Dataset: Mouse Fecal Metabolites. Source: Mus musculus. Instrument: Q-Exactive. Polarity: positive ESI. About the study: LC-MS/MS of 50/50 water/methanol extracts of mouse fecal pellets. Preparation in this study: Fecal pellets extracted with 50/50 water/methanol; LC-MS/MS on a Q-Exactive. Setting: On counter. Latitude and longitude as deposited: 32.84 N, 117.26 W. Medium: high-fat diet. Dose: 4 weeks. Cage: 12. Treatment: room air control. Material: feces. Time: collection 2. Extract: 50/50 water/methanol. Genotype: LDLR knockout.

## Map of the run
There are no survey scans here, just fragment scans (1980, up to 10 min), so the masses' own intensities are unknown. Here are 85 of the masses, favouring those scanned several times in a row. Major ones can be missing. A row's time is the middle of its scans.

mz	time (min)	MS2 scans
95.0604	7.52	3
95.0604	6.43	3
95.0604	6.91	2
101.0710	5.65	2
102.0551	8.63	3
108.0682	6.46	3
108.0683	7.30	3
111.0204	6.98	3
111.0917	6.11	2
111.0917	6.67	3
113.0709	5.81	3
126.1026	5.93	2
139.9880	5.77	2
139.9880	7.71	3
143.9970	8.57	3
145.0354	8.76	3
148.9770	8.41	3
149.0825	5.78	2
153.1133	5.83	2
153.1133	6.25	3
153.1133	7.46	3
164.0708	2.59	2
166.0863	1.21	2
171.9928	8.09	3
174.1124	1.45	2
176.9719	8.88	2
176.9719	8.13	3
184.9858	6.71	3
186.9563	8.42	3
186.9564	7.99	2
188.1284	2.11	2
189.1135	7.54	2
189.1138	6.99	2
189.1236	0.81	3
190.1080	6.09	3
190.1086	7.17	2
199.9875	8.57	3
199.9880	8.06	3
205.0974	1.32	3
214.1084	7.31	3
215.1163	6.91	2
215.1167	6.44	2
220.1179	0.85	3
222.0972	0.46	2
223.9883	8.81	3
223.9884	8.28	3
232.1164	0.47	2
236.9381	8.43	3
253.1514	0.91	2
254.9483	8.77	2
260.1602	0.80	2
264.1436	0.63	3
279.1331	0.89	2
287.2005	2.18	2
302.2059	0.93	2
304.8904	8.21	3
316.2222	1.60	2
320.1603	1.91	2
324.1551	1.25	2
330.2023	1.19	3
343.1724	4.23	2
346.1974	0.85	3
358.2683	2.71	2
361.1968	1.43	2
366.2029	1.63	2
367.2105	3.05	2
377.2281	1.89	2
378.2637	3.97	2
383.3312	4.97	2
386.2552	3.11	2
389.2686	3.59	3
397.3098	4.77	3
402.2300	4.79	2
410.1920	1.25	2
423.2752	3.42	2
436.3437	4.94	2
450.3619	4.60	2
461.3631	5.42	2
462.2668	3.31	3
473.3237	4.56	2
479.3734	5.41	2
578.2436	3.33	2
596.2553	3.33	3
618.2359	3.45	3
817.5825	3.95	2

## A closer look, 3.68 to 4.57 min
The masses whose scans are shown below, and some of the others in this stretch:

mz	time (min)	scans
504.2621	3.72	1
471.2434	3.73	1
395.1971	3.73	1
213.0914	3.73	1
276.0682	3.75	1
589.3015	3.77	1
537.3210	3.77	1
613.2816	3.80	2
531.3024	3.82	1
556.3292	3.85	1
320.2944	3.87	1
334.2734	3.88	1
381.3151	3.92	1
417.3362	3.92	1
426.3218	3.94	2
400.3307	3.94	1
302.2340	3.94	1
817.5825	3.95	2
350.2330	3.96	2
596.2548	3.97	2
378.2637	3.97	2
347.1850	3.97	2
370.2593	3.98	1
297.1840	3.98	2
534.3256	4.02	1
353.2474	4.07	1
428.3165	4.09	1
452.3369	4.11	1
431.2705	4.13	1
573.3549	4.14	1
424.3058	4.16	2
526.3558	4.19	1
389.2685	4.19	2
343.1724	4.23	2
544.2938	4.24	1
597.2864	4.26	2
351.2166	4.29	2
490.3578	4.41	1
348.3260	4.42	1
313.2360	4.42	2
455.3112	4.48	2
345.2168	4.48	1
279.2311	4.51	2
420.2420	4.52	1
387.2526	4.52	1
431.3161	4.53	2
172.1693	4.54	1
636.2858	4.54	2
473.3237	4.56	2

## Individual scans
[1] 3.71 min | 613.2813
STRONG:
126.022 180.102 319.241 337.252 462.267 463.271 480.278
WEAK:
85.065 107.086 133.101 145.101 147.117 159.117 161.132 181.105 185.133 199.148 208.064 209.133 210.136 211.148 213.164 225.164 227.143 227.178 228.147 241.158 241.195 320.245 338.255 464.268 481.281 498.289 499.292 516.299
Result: Peaks explained: 498.289 C23H48NO6S2+, 462.267 C22H40NO9+, 180.102 C10H14NO2+, 126.022 C2H8NO3S+. Tentatively 3-Sulfocholyltaurine, CC(CCC(=O)NCCS(=O)(=O)O)C1CCC2C3C(O)CC4CC(OS(=O)(=O)O)CCC4(C)C3CC(O)C12C or a related isomer (C26H45NO10S2, [M+NH4]+). (p = 0.52). Likely class: Steroids and steroid derivatives.
Ranked candidates for C26H45NO10S2 [M+NH4]+:
  3-Sulfocholyltaurine, CC(CCC(=O)NCCS(=O)(=O)O)C1CCC2C3C(O)CC4CC(OS(=O)(=O)O)CCC4(C)C3CC(O)C12C, p=0.28
  CC(CCC(=O)NCCS(=O)(=O)O)C1CCC2C3C(OS(=O)(=O)O)CC4CC(O)CCC4(C)C3CC(O)C12C, p=0.14
  CC(CCC(=O)NCCS(=O)(=O)O)C1CCC2C3C(O)CC4CC(O)CCC4(C)C3CC(OS(=O)(=O)O)C12C (in silico), p=0.03
  none of these, p=0.55

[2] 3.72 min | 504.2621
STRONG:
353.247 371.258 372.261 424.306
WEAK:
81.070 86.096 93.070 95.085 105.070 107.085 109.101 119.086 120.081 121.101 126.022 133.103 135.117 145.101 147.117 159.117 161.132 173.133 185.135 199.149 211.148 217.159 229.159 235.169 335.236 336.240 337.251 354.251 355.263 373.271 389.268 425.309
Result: Neutral losses: SO3 to 424.306. Assigned ions: 424.306 C24H42NO5+, 235.169 C15H23O2+, 217.159 C15H21O+, 159.117 C12H15+, 147.117 C11H15+, 145.101 C11H13+. Tentative composition C24H42NO8S+.

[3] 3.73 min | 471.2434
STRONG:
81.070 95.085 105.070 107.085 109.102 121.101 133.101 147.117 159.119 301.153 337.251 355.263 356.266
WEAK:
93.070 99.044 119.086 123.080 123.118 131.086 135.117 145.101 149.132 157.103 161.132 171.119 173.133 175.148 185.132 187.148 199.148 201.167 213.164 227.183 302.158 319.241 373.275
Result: Assigned product ions: 147.117 C11H15+, 121.101 C9H13+, 95.085 C7H11+. Tentative composition C24H39O7S+. (p = 0.74) Likely class: Steroids and steroid derivatives.

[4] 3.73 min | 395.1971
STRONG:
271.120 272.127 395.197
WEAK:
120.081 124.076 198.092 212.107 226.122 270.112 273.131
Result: Fragment formulas: 272.127 C16H18NO3+, 124.076 C7H10NO+. Tentative composition C23H27N2O4+. (p = 0.81)

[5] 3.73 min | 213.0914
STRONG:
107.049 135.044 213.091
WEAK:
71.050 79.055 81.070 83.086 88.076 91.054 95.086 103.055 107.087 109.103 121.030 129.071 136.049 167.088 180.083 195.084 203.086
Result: Fragment formulas: 135.044 C8H7O2+, 107.049 C7H7O+, 103.055 C8H7+, 91.054 C7H7+, 81.070 C6H9+, 71.050 C4H7O+. The ion is C14H13O2+. (p = 1.00)

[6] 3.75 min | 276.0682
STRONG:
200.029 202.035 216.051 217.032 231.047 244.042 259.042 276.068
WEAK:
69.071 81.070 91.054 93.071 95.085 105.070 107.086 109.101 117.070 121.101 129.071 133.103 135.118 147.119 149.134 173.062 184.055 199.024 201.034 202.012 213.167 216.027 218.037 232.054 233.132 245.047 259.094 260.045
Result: Fragments: 259.042 C14H11O3S+, 244.042 C13H10NO2S+, 231.047 C13H11O2S+, 217.032 C12H9O2S+. The ion is C14H14NO3S+. (p = 0.90)

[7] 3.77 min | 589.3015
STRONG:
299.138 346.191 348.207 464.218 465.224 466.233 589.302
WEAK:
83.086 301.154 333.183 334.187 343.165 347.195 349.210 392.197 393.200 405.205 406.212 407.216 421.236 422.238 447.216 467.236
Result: Peaks explained: 466.233 C26H32N3O5+, 464.218 C26H30N3O5+, 299.138 C17H19N2O3+. C33H41N4O6+; most likely C33H40N4O6 as [M+H]+. No structure assigned. (p = 0.97) Likely class: Tetrapyrroles and derivatives.

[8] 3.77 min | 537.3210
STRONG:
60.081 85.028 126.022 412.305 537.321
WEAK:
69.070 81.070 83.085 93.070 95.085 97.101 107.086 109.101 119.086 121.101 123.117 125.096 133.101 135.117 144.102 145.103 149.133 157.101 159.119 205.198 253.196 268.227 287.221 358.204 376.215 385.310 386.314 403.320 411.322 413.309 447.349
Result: Assigned ions: 412.305 C23H42NO5+, 126.022 C2H8NO3S+, 85.028 C4H5O2+. C25H49N2O8S+; most likely C25H48N2O8S as [M+H]+. No structure assigned. (p = 0.96). Likely class: Fatty Acyls.
Ranked candidates for C25H48N2O8S [M+H]+:
  C[N+](C)(C)CC(CC(=O)[O-])OC(=O)CCCCCCCCCCCCCCC(=O)NCCS(=O)(=O)O (in silico), p=0.21
  none of these, p=0.79

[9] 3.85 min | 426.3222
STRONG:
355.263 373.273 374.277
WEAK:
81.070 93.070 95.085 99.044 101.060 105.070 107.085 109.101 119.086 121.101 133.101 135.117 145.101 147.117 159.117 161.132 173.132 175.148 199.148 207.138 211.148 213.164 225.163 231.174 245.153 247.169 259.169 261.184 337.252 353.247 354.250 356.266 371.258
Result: cholic acid, CC(CCC(=O)O)C1CCC2C3C(O)CC4CC(O)CCC4(C)C3CC(O)C12C or a close isomer (C24H40O5, [M+NH4]+). (p = 0.96). Likely class: Steroids and steroid derivatives.
Ranked candidates for C24H40O5 [M+NH4]+:
  cholic acid, CC(CCC(=O)O)C1CCC2C3C(O)CC4CC(O)CCC4(C)C3CC(O)C12C, p=0.44
  Muricholic acid, CC(CCC(=O)O)C1CCC2C3C(O)C(O)C4CC(O)CCC4(C)C3CCC12C, p=0.10
  CC(CCC(=O)O)C1C(O)CC2C3C(O)CC4CCCCC4(C)C3CC(O)C21C, p=0.07
  CC(CCC(=O)O)C1CC(O)C2C3CCC4CC(O)CCC4(C)C3C(O)CC12C, p=0.05
  1,3,12-Trihydroxycholan-24-oic acid, CC(CCC(=O)O)C1CCC2C3CCC4CC(O)CC(O)C4(C)C3CC(O)C12C, p=0.04
  none of these, p=0.30

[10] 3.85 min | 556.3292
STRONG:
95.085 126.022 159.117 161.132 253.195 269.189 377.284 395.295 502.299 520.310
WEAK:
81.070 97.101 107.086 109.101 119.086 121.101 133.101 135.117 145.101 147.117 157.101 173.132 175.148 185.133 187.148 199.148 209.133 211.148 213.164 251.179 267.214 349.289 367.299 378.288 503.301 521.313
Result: Peaks explained: 502.299 C29H44NO4S+, 377.284 C27H37O+, 126.022 C2H8NO3S+. C29H50NO7S+; most likely C29H49NO7S as [M+H]+. No structure assigned. (p = 0.85) Likely class: Steroids and steroid derivatives.

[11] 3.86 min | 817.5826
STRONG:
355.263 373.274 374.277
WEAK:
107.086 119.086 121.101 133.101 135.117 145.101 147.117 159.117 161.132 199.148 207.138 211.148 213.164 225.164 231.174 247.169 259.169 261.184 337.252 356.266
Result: Comes out with scan 9, and the two masses fit one molecule, C24H40O5, as [M+NH4]+ there and [2M+H]+ here. The ion is then C48H81O10+.

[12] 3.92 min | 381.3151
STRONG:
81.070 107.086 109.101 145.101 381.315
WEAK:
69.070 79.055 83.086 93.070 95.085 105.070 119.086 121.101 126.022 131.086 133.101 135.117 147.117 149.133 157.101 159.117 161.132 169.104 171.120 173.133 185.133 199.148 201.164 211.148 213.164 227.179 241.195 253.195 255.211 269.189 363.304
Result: Assigned product ions: 145.101 C11H13+, 109.101 C8H13+, 107.086 C8H11+, 81.070 C6H9+. The ion is C27H41O+. (p = 1.00) Likely class: Steroids and steroid derivatives. Possibly formed in the source.

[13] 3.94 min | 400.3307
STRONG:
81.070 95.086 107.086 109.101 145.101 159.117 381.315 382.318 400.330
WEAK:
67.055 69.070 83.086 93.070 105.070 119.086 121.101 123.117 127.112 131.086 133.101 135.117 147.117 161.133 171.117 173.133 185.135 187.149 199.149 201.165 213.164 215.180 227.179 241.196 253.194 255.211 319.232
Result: C27H43O2+; most likely C27H46O4 as [M+H-2H2O]+. No structure assigned. (p = 0.78) Likely class: Steroids and steroid derivatives. The selected precursor is its M+1 isotope peak.

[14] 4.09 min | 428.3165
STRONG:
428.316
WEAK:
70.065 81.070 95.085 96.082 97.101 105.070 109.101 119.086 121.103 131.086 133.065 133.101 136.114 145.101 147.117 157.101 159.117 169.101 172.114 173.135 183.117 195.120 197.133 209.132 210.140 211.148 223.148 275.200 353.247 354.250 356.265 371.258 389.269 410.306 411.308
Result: Fragment formulas: 410.306 C27H40NO2+, 371.258 C24H35O3+, 353.247 C24H33O2+, 70.065 C4H8N+. Formula only (level 4): ion C27H42NO3+; adduct uncertain.

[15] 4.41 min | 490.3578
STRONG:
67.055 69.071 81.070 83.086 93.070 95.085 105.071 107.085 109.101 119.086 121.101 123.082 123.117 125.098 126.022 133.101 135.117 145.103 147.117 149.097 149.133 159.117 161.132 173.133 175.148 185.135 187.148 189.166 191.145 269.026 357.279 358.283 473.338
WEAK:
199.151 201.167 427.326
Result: Low-mass fragments fit 149.097 C10H13O+, 121.101 C9H13+, 109.101 C8H13+, 95.085 C7H11+, 81.070 C6H9+. Ranked ion formulas (unconfirmed): C26H52NO5S+ 0.16.

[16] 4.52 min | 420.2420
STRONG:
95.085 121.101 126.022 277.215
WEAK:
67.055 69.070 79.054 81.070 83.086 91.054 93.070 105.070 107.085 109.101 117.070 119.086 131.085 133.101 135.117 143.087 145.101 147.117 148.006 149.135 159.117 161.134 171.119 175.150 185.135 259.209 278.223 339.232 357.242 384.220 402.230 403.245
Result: Assigned ions: 277.215 C18H29O2+, 126.022 C2H8NO3S+, 121.101 C9H13+, 95.085 C7H11+. C20H38NO6S+; most likely C20H37NO6S as [M+H]+. No structure assigned. (p = 0.83)

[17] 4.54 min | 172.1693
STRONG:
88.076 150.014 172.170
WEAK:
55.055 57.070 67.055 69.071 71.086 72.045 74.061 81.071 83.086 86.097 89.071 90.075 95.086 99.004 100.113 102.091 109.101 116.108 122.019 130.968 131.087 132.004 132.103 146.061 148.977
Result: Assigned product ions: 102.091 C5H12NO+, 88.076 C4H10NO+, 72.045 C3H6NO+. The ion is C10H22NO+. (p = 1.00)

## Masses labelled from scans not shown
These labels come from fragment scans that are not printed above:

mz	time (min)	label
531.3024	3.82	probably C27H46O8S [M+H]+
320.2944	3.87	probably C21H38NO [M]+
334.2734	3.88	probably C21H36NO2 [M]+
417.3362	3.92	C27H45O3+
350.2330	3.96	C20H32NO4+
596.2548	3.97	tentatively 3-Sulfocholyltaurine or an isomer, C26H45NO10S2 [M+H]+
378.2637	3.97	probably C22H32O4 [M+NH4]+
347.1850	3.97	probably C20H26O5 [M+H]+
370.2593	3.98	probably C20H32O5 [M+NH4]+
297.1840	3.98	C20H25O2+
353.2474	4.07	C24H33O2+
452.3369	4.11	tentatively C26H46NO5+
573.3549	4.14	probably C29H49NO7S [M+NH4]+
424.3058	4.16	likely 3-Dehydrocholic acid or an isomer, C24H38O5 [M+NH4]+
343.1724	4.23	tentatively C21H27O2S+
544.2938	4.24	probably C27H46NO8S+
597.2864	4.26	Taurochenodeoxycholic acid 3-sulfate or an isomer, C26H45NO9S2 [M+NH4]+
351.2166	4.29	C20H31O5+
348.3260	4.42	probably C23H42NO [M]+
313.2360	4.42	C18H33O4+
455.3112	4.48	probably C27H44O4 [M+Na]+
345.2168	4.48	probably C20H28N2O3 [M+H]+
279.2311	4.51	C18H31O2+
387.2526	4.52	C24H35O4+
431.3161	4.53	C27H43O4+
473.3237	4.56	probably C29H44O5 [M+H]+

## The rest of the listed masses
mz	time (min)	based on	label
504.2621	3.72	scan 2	tentatively C24H42NO8S+
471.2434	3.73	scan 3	tentatively C24H39O7S+
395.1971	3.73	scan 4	tentatively C23H27N2O4+
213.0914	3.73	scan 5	C14H13O2+
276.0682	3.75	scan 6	C14H14NO3S+
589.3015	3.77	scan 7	probably C33H40N4O6 [M+H]+
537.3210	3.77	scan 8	probably C25H48N2O8S [M+H]+
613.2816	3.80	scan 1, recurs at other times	tentatively 3-Sulfocholyltaurine or an isomer, C26H45NO10S2 [M+NH4]+ (perhaps background, or a peak's tail)
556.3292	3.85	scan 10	probably C29H49NO7S [M+H]+
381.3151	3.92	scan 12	C27H41O+
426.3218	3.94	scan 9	cholic acid or an isomer, C24H40O5 [M+NH4]+
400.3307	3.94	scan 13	perhaps an isotope peak of C27H43O2+
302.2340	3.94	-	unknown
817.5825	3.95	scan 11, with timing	probably [2M+H]+ of the molecule that gives 426.3218 (cholic acid or an isomer)
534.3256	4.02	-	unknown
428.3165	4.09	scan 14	C27H42NO3+
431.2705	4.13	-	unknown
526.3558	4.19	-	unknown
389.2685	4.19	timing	probably [M+H-H2O]+ of the molecule that gives 424.3058 (likely 3-Dehydrocholic acid or an isomer)
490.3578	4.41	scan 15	unknown
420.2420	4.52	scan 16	probably C20H37NO6S [M+H]+
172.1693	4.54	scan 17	C10H22NO+
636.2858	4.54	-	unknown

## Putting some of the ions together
- At 3.94 min, 2 masses probably come from one molecule, cholic acid or an isomer (C24H40O5): 426.3218 [M+NH4]+ and 817.5825 [2M+H]+.
- At 4.16 min, 2 masses probably come from one molecule, likely 3-Dehydrocholic acid or an isomer (C24H38O5): 424.3058 [M+NH4]+ and 389.2685 [M+H-H2O]+.